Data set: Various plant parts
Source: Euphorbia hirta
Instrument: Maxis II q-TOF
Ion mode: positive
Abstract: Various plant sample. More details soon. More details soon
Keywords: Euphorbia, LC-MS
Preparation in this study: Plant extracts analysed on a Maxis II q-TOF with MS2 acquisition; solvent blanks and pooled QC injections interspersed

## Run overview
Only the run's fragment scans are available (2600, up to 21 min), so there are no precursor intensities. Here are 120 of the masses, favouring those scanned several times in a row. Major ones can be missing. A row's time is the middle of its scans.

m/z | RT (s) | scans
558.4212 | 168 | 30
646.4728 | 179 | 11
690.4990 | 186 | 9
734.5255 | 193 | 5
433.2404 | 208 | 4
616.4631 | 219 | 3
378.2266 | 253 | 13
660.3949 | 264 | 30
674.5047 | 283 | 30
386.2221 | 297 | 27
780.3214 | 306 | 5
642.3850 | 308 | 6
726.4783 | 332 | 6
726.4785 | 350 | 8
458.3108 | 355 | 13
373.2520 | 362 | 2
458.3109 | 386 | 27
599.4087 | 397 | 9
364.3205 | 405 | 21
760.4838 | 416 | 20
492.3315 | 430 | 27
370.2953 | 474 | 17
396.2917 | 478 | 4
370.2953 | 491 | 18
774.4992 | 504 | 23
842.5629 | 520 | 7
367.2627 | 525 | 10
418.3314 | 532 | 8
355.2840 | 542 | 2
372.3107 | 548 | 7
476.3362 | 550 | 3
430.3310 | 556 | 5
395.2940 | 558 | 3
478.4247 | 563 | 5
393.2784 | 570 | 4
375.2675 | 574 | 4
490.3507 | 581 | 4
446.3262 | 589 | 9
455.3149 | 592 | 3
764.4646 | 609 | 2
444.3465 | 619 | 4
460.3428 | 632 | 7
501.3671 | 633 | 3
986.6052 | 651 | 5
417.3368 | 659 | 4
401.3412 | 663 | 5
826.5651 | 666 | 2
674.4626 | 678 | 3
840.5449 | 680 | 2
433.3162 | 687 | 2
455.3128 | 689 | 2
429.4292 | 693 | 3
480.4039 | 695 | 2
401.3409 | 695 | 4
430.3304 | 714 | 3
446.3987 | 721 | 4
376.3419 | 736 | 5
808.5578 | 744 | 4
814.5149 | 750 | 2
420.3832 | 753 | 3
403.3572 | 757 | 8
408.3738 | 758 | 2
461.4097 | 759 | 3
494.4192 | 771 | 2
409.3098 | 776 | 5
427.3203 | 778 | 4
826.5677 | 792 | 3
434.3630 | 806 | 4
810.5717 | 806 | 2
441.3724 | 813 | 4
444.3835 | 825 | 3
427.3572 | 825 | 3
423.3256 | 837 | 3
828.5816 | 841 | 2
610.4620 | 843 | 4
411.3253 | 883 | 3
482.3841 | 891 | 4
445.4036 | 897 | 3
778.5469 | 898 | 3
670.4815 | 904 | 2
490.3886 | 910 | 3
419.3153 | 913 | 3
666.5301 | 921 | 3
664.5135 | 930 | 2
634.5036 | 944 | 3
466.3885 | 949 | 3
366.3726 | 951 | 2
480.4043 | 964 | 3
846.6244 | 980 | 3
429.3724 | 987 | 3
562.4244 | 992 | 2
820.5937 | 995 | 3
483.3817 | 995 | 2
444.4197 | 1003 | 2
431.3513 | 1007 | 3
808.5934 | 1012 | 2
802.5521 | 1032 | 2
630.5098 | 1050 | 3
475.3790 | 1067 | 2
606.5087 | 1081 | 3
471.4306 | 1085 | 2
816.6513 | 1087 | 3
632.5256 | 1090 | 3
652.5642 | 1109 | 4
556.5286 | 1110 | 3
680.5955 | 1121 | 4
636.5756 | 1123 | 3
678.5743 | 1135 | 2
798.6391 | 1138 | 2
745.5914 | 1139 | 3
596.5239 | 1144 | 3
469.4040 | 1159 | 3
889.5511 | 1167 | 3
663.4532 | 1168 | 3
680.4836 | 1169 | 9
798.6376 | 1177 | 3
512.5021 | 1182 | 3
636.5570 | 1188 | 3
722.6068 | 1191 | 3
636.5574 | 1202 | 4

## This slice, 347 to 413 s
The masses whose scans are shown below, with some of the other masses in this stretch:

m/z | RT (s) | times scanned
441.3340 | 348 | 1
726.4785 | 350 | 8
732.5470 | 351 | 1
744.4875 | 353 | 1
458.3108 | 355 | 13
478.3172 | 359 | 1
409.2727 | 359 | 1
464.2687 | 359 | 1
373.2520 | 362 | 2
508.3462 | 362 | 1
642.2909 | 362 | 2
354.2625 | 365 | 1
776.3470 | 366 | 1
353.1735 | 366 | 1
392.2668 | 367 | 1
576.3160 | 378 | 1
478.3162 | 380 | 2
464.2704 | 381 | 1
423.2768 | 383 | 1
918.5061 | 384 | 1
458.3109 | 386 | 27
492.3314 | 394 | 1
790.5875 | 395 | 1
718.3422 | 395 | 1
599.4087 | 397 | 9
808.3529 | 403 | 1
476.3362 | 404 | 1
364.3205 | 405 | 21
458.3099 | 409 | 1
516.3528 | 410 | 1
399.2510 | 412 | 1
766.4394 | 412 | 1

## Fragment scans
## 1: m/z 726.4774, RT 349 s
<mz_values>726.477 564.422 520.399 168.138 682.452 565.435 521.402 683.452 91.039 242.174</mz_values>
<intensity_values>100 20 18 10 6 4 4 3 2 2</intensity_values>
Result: Low-mass fragments fit 168.138 C10H18NO+, 91.039 C3H7O3+. No confident formula. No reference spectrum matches.

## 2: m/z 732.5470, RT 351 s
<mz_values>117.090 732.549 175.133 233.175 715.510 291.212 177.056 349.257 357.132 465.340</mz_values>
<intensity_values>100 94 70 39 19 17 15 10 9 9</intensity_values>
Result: Tentatively PPG (12), CC(O)COC(C)COC(C)COC(C)COC(C)COC(C)COC(C)COC(C)COC(C)COC(C)COC(C)COC(C)CO (C36H74O13, [M+NH4]+). Estimated probability 0.63. Class: Organooxygen compounds.
Ranked candidates for C36H74O13 [M+NH4]+: PPG (12), CC(O)COC(C)COC(C)COC(C)COC(C)COC(C)COC(C)COC(C)COC(C)COC(C)COC(C)COC(C)CO (63%); something else (37%)
Peak assignments: 732.549 C36H78NO13+ (precursor); 349.257 C18H37O6+; 233.175 C12H25O4+; 175.133 C9H19O3+; 117.090 C6H13O2+

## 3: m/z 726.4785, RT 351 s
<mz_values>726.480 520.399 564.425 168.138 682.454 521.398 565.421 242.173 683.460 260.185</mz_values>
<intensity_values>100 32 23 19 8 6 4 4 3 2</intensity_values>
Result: Neutral losses: C6H10O5 to 564.425. Low-mass fragments fit 168.138 C10H18NO+. No confident formula. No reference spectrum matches.

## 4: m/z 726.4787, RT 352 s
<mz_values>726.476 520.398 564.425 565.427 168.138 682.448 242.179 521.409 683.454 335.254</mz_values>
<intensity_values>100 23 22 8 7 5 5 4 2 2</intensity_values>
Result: Neutral losses: C6H10O5 to 564.425. Low-mass fragments fit 168.138 C10H18NO+. No confident formula. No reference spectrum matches.

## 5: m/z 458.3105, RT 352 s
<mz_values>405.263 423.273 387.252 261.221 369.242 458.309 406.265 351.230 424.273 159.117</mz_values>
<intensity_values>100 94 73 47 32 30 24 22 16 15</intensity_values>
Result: Likely formula C24H40O7 ([M+NH4]+, ion C24H44NO7+). Estimated probability 0.82.
Peak assignments: 458.309 C24H44NO7+ (precursor); 423.273 C24H39O6+ (loss of H2O + NH3); 405.263 C24H37O5+ (loss of 2 H2O + NH3); 387.252 C24H35O4+; 369.242 C24H33O3+; 261.221 C18H29O+; 159.117 C12H15+

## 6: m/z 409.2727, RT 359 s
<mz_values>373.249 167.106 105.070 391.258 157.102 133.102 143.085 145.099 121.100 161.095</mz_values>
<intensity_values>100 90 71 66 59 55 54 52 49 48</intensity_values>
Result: Tentative composition C27H37O3+.

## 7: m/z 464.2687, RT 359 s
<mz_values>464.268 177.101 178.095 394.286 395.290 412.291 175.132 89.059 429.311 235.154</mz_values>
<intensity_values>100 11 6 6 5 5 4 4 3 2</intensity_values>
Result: Low-mass fragments fit 89.059 C4H9O2+. Commonly read as 89.059 (polyethylene glycol unit), though other structures fit. No confident formula. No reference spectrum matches.

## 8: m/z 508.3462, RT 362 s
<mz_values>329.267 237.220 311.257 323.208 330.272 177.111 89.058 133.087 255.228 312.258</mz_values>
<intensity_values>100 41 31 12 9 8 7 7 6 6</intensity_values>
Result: Tentative composition C25H50NO9+. Estimated probability 0.62.
Peak assignments: 329.267 C19H37O4+; 311.257 C19H35O3+; 237.220 C16H29O+; 177.111 C8H17O4+

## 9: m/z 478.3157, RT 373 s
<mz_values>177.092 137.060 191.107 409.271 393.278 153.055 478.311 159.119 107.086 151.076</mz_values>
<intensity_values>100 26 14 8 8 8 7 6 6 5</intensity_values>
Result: Tentative composition C27H44NO6+. Estimated probability 0.64.
Peak assignments: 478.311 C27H44NO6+ (precursor); 191.107 C12H15O2+; 177.092 C11H13O2+; 153.055 C8H9O3+; 151.076 C9H11O2+; 137.060 C8H9O2+; 107.086 C8H11+

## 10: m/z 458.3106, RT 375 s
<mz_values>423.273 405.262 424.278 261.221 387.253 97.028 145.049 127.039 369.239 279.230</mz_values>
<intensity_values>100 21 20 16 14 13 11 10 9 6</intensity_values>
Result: Likely formula C24H40O7 ([M+NH4]+, ion C24H44NO7+). Estimated probability 0.98.
Peak assignments: 423.273 C24H39O6+ (loss of H2O + NH3); 405.262 C24H37O5+ (loss of 2 H2O + NH3); 387.253 C24H35O4+; 261.221 C18H29O+; 145.049 C6H9O4+; 127.039 C6H7O3+; 97.028 C5H5O2+

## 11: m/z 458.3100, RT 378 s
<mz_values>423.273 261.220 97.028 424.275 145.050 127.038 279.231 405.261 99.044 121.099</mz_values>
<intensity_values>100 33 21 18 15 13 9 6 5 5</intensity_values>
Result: Likely formula C24H40O7 ([M+NH4]+, ion C24H44NO7+). Estimated probability 0.99.
Peak assignments: 423.273 C24H39O6+ (loss of H2O + NH3); 405.261 C24H37O5+ (loss of 2 H2O + NH3); 279.231 C18H31O2+; 261.220 C18H29O+; 145.050 C6H9O4+; 127.038 C6H7O3+; 99.044 C5H7O2+; 97.028 C5H5O2+

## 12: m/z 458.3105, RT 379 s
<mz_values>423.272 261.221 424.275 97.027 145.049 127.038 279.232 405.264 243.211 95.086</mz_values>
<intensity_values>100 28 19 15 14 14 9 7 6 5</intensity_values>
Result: Likely formula C24H40O7 ([M+NH4]+, ion C24H44NO7+). Estimated probability 0.99.
Peak assignments: 423.272 C24H39O6+ (loss of H2O + NH3); 405.264 C24H37O5+ (loss of 2 H2O + NH3); 279.232 C18H31O2+; 261.221 C18H29O+; 243.211 C18H27+; 145.049 C6H9O4+; 127.038 C6H7O3+; 95.086 C7H11+

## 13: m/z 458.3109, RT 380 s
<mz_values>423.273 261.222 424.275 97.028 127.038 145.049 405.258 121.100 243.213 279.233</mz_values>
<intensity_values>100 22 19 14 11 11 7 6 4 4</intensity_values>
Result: Likely formula C24H40O7 ([M+NH4]+, ion C24H44NO7+). Estimated probability 0.99.
Peak assignments: 423.273 C24H39O6+ (loss of H2O + NH3); 261.222 C18H29O+; 145.049 C6H9O4+; 127.038 C6H7O3+; 97.028 C5H5O2+

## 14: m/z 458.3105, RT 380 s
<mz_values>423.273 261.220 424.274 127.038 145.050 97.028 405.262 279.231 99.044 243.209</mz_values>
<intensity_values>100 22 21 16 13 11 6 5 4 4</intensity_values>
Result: Likely formula C24H40O7 ([M+NH4]+, ion C24H44NO7+). Estimated probability 0.99.
Peak assignments: 423.273 C24H39O6+ (loss of H2O + NH3); 405.262 C24H37O5+ (loss of 2 H2O + NH3); 279.231 C18H31O2+; 261.220 C18H29O+; 145.050 C6H9O4+; 127.038 C6H7O3+; 99.044 C5H7O2+; 97.028 C5H5O2+

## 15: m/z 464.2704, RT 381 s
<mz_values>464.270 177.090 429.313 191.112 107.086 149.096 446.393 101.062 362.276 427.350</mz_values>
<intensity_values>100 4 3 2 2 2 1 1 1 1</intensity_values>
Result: Low-mass fragments fit 149.096 C10H13O+, 107.086 C8H11+. No confident formula. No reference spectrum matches.

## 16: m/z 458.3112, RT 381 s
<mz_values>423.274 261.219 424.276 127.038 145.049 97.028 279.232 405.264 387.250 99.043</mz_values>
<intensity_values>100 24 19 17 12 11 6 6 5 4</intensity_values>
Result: Likely formula C24H40O7 ([M+NH4]+, ion C24H44NO7+). Estimated probability 0.99.
Peak assignments: 423.274 C24H39O6+ (loss of H2O + NH3); 279.232 C18H31O2+; 145.049 C6H9O4+; 127.038 C6H7O3+; 99.043 C5H7O2+; 97.028 C5H5O2+

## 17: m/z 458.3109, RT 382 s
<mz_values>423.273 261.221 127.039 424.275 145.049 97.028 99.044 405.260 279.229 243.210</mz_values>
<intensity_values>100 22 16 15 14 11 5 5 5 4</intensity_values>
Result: Likely formula C24H40O7 ([M+NH4]+, ion C24H44NO7+). Estimated probability 0.99.
Peak assignments: 423.273 C24H39O6+ (loss of H2O + NH3); 261.221 C18H29O+; 243.210 C18H27+; 145.049 C6H9O4+; 127.039 C6H7O3+; 99.044 C5H7O2+; 97.028 C5H5O2+

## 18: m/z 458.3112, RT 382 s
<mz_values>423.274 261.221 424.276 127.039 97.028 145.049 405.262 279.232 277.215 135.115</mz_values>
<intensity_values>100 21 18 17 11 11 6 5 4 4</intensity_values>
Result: Likely formula C24H40O7 ([M+NH4]+, ion C24H44NO7+). Estimated probability 0.99.
Peak assignments: 423.274 C24H39O6+ (loss of H2O + NH3); 405.262 C24H37O5+ (loss of 2 H2O + NH3); 279.232 C18H31O2+; 261.221 C18H29O+; 145.049 C6H9O4+; 127.039 C6H7O3+; 97.028 C5H5O2+

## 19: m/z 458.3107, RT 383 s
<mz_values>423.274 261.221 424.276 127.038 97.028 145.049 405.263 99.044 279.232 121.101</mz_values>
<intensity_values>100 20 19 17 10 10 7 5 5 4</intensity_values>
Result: Likely formula C24H40O7 ([M+NH4]+, ion C24H44NO7+). Estimated probability 0.99.
Peak assignments: 423.274 C24H39O6+ (loss of H2O + NH3); 405.263 C24H37O5+ (loss of 2 H2O + NH3); 279.232 C18H31O2+; 261.221 C18H29O+; 145.049 C6H9O4+; 127.038 C6H7O3+; 99.044 C5H7O2+; 97.028 C5H5O2+

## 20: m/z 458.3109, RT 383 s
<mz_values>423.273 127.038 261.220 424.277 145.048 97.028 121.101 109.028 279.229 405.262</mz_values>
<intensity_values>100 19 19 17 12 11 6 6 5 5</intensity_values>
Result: Likely formula C24H40O7 ([M+NH4]+, ion C24H44NO7+). Estimated probability 0.99.
Peak assignments: 423.273 C24H39O6+ (loss of H2O + NH3); 405.262 C24H37O5+ (loss of 2 H2O + NH3); 261.220 C18H29O+; 145.048 C6H9O4+; 127.038 C6H7O3+; 109.028 C6H5O2+; 97.028 C5H5O2+

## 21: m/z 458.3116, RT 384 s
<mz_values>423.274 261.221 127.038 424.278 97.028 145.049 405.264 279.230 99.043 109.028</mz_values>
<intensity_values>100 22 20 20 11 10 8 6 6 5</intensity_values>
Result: Likely formula C24H40O7 ([M+NH4]+, ion C24H44NO7+). Estimated probability 0.99.
Peak assignments: 423.274 C24H39O6+ (loss of H2O + NH3); 405.264 C24H37O5+ (loss of 2 H2O + NH3); 279.230 C18H31O2+; 261.221 C18H29O+; 145.049 C6H9O4+; 127.038 C6H7O3+; 109.028 C6H5O2+; 99.043 C5H7O2+; 97.028 C5H5O2+

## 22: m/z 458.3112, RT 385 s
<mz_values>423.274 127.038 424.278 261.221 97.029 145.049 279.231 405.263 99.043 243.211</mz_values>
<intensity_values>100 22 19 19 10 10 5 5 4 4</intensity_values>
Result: Likely formula C24H40O7 ([M+NH4]+, ion C24H44NO7+). Estimated probability 0.99.
Peak assignments: 423.274 C24H39O6+ (loss of H2O + NH3); 405.263 C24H37O5+ (loss of 2 H2O + NH3); 279.231 C18H31O2+; 261.221 C18H29O+; 145.049 C6H9O4+; 127.038 C6H7O3+; 99.043 C5H7O2+; 97.029 C5H5O2+

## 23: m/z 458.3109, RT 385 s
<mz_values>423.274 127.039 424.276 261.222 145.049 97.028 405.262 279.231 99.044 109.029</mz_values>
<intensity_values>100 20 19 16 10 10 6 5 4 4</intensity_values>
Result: Likely formula C24H40O7 ([M+NH4]+, ion C24H44NO7+). Estimated probability 0.99.
Peak assignments: 423.274 C24H39O6+ (loss of H2O + NH3); 405.262 C24H37O5+ (loss of 2 H2O + NH3); 279.231 C18H31O2+; 261.222 C18H29O+; 145.049 C6H9O4+; 127.039 C6H7O3+; 109.029 C6H5O2+; 99.044 C5H7O2+; 97.028 C5H5O2+

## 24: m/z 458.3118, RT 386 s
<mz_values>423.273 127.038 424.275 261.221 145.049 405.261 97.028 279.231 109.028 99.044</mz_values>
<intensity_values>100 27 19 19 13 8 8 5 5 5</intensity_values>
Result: Likely formula C24H40O7 ([M+NH4]+, ion C24H44NO7+). Estimated probability 0.99.
Peak assignments: 423.273 C24H39O6+ (loss of H2O + NH3); 405.261 C24H37O5+ (loss of 2 H2O + NH3); 279.231 C18H31O2+; 261.221 C18H29O+; 145.049 C6H9O4+; 127.038 C6H7O3+; 109.028 C6H5O2+; 99.044 C5H7O2+; 97.028 C5H5O2+

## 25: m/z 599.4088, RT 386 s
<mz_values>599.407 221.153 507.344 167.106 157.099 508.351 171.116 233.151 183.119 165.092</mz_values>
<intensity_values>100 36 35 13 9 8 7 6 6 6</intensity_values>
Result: The ion is C40H55O4+. Estimated probability 0.95. Class: Prenol lipids.
Peak assignments: 599.407 C40H55O4+ (precursor); 508.351 C33H48O4+•; 507.344 C33H47O4+ (loss of C7H8); 221.153 C14H21O2+; 171.116 C13H15+; 167.106 C10H15O2+; 165.092 C10H13O2+

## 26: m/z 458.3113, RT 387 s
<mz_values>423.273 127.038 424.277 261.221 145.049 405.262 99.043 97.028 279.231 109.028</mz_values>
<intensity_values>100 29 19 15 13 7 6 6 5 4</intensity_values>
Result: Likely formula C24H40O7 ([M+NH4]+, ion C24H44NO7+). Estimated probability 0.99.
Peak assignments: 423.273 C24H39O6+ (loss of H2O + NH3); 405.262 C24H37O5+ (loss of 2 H2O + NH3); 279.231 C18H31O2+; 261.221 C18H29O+; 145.049 C6H9O4+; 127.038 C6H7O3+; 109.028 C6H5O2+; 99.043 C5H7O2+; 97.028 C5H5O2+

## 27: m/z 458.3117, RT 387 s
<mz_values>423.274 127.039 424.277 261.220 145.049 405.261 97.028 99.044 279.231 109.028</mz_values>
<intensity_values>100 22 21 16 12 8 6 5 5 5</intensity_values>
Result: Likely formula C24H40O7 ([M+NH4]+, ion C24H44NO7+). Estimated probability 0.99.
Peak assignments: 423.274 C24H39O6+ (loss of H2O + NH3); 405.261 C24H37O5+ (loss of 2 H2O + NH3); 279.231 C18H31O2+; 261.220 C18H29O+; 145.049 C6H9O4+; 127.039 C6H7O3+; 109.028 C6H5O2+; 99.044 C5H7O2+; 97.028 C5H5O2+

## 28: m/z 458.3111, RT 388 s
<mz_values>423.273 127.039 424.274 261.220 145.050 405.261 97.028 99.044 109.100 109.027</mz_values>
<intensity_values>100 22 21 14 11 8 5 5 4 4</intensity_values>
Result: Likely formula C24H40O7 ([M+NH4]+, ion C24H44NO7+). Estimated probability 0.99.
Peak assignments: 423.273 C24H39O6+ (loss of H2O + NH3); 405.261 C24H37O5+ (loss of 2 H2O + NH3); 261.220 C18H29O+; 145.050 C6H9O4+; 127.039 C6H7O3+; 109.100 C8H13+; 109.027 C6H5O2+; 99.044 C5H7O2+; 97.028 C5H5O2+

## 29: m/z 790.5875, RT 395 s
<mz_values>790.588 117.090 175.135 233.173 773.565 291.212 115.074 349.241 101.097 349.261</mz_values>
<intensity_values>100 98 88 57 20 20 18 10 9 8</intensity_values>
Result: Tentative composition C39H84NO14+. The call may need more than this one scan. Estimated probability 0.57.
Peak assignments: 790.588 C39H84NO14+ (precursor); 175.135 C12H17N+•; 117.090 C6H13O2+; 115.074 C6H11O2+

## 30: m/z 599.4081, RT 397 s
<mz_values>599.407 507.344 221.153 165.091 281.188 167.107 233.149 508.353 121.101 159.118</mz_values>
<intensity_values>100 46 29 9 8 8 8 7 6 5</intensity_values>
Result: The ion is C40H55O4+. Estimated probability 0.95. Class: Prenol lipids.
Peak assignments: 599.407 C40H55O4+ (precursor); 508.353 C33H48O4+•; 507.344 C33H47O4+ (loss of C7H8); 281.188 C20H25O+; 221.153 C14H21O2+; 165.091 C10H13O2+

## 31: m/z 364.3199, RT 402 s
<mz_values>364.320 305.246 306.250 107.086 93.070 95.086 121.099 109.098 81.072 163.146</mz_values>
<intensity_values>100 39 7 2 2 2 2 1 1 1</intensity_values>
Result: Likely formula C23H42NO2 ([M]+, ion C23H42NO2+). Estimated probability 0.97.
Peak assignments: 364.320 C23H42NO2+ (precursor); 305.246 C20H33O2+ (loss of C3H9N); 107.086 C8H11+; 95.086 C7H11+; 93.070 C7H9+

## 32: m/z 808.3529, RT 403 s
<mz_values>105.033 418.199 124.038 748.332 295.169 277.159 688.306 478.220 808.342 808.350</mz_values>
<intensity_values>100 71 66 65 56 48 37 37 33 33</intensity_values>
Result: Likely formula C43H53NO14 ([M+H]+, ion C43H54NO14+). Estimated probability 0.90.
Peak assignments: 808.350 C43H54NO14+ (precursor); 748.332 C41H50NO12+ (loss of C2H4O2); 688.306 C36H48O13+•; 478.220 C28H32NO6+; 418.199 C26H28NO4+; 295.169 C20H23O2+; 105.033 C7H5O+

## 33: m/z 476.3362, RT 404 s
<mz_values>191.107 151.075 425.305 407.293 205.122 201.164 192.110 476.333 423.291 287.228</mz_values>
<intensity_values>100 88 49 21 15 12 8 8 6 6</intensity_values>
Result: Likely formula C28H42O5 ([M+NH4]+, ion C28H46NO5+). Estimated probability 0.74.
Peak assignments: 476.333 C28H46NO5+ (precursor); 205.122 C13H17O2+; 201.164 C15H21+; 191.107 C12H15O2+; 151.075 C9H11O2+

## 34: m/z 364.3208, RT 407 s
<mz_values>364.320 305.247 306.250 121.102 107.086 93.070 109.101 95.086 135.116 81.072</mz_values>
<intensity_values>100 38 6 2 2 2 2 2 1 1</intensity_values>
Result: Likely formula C23H42NO2 ([M]+, ion C23H42NO2+). Estimated probability 0.97.
Peak assignments: 364.320 C23H42NO2+ (precursor); 305.247 C20H33O2+ (loss of C3H9N); 109.101 C8H13+; 95.086 C7H11+; 93.070 C7H9+

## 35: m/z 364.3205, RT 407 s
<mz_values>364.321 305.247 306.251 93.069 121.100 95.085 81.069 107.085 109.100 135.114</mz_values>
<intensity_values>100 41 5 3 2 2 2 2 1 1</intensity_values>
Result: Likely formula C23H42NO2 ([M]+, ion C23H42NO2+). Estimated probability 0.97.
Peak assignments: 364.321 C23H42NO2+ (precursor); 305.247 C20H33O2+ (loss of C3H9N); 95.085 C7H11+; 93.069 C7H9+; 81.069 C6H9+

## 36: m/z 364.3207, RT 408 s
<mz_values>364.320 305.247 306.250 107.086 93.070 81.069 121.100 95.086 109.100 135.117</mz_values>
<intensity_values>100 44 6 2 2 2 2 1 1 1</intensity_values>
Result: Likely formula C23H42NO2 ([M]+, ion C23H42NO2+). Estimated probability 0.97.
Peak assignments: 364.320 C23H42NO2+ (precursor); 305.247 C20H33O2+ (loss of C3H9N); 93.070 C7H9+; 81.069 C6H9+

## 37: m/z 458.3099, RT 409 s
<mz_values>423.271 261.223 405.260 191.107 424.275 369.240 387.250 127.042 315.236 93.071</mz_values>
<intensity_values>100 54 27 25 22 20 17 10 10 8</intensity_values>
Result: Tentative composition C24H44NO7+. A better scan would help confirm this.

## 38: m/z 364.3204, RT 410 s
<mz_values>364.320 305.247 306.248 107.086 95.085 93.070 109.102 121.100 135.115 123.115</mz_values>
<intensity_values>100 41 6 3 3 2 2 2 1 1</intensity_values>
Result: Likely formula C23H42NO2 ([M]+, ion C23H42NO2+). Estimated probability 0.97. Class: Organonitrogen compounds.
Peak assignments: 364.320 C23H42NO2+ (precursor); 305.247 C20H33O2+ (loss of C3H9N); 95.085 C7H11+; 93.070 C7H9+

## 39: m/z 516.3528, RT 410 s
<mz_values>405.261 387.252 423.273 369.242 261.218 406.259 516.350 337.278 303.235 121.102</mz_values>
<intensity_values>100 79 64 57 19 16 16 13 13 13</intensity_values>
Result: Tentative composition C27H50NO8+. Estimated probability 0.58.
Peak assignments: 516.350 C27H50NO8+ (precursor); 423.273 C24H39O6+; 405.261 C24H37O5+; 387.252 C24H35O4+; 369.242 C24H33O3+

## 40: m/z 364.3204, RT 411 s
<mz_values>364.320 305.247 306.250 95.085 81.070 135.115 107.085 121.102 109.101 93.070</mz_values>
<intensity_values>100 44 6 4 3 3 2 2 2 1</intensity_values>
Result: Likely formula C23H42NO2 ([M]+, ion C23H42NO2+). Estimated probability 0.97.
Peak assignments: 364.320 C23H42NO2+ (precursor); 305.247 C20H33O2+ (loss of C3H9N); 109.101 C8H13+; 107.085 C8H11+; 95.085 C7H11+; 81.070 C6H9+

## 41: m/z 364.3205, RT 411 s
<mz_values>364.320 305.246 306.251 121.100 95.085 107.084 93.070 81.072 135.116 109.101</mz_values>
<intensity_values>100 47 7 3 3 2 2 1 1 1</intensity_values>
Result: Likely formula C23H42NO2 ([M]+, ion C23H42NO2+). Estimated probability 0.97. Class: Organonitrogen compounds.
Peak assignments: 364.320 C23H42NO2+ (precursor); 305.246 C20H33O2+ (loss of C3H9N); 95.085 C7H11+

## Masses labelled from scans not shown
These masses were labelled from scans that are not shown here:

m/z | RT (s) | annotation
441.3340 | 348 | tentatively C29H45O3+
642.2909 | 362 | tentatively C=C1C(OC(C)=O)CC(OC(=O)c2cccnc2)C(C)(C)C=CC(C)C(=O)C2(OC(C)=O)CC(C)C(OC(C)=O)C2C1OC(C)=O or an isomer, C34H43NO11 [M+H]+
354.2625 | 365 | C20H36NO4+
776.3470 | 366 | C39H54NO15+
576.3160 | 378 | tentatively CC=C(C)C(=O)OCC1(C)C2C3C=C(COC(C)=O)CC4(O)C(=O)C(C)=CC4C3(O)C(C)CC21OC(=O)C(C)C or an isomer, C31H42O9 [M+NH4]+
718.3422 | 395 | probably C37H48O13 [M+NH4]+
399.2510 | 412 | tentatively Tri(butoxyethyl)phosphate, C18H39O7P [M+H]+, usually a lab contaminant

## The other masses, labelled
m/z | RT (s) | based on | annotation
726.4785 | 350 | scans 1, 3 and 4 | unknown
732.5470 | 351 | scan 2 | tentatively PPG (12), C36H74O13 [M+NH4]+, usually a lab contaminant
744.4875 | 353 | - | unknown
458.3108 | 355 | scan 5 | probably C24H40O7 [M+NH4]+
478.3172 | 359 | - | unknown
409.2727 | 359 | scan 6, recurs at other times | tentatively C27H37O3+ (perhaps background, or a peak's tail)
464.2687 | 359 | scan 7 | unknown
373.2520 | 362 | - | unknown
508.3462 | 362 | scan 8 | tentatively C25H50NO9+
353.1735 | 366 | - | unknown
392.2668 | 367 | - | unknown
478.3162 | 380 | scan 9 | tentatively C27H44NO6+
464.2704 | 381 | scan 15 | unknown
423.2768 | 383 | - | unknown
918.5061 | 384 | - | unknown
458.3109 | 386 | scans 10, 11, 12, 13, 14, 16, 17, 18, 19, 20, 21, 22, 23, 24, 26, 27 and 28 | probably C24H40O7 [M+NH4]+
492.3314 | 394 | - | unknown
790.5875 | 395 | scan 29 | tentatively C39H84NO14+
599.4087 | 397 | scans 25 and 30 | C40H55O4+
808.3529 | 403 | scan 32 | probably C43H53NO14 [M+H]+
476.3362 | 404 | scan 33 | probably C28H42O5 [M+NH4]+
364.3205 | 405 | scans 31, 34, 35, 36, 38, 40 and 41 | probably C23H42NO2 [M]+
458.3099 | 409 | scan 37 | tentatively C24H44NO7+
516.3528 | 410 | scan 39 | tentatively C27H50NO8+
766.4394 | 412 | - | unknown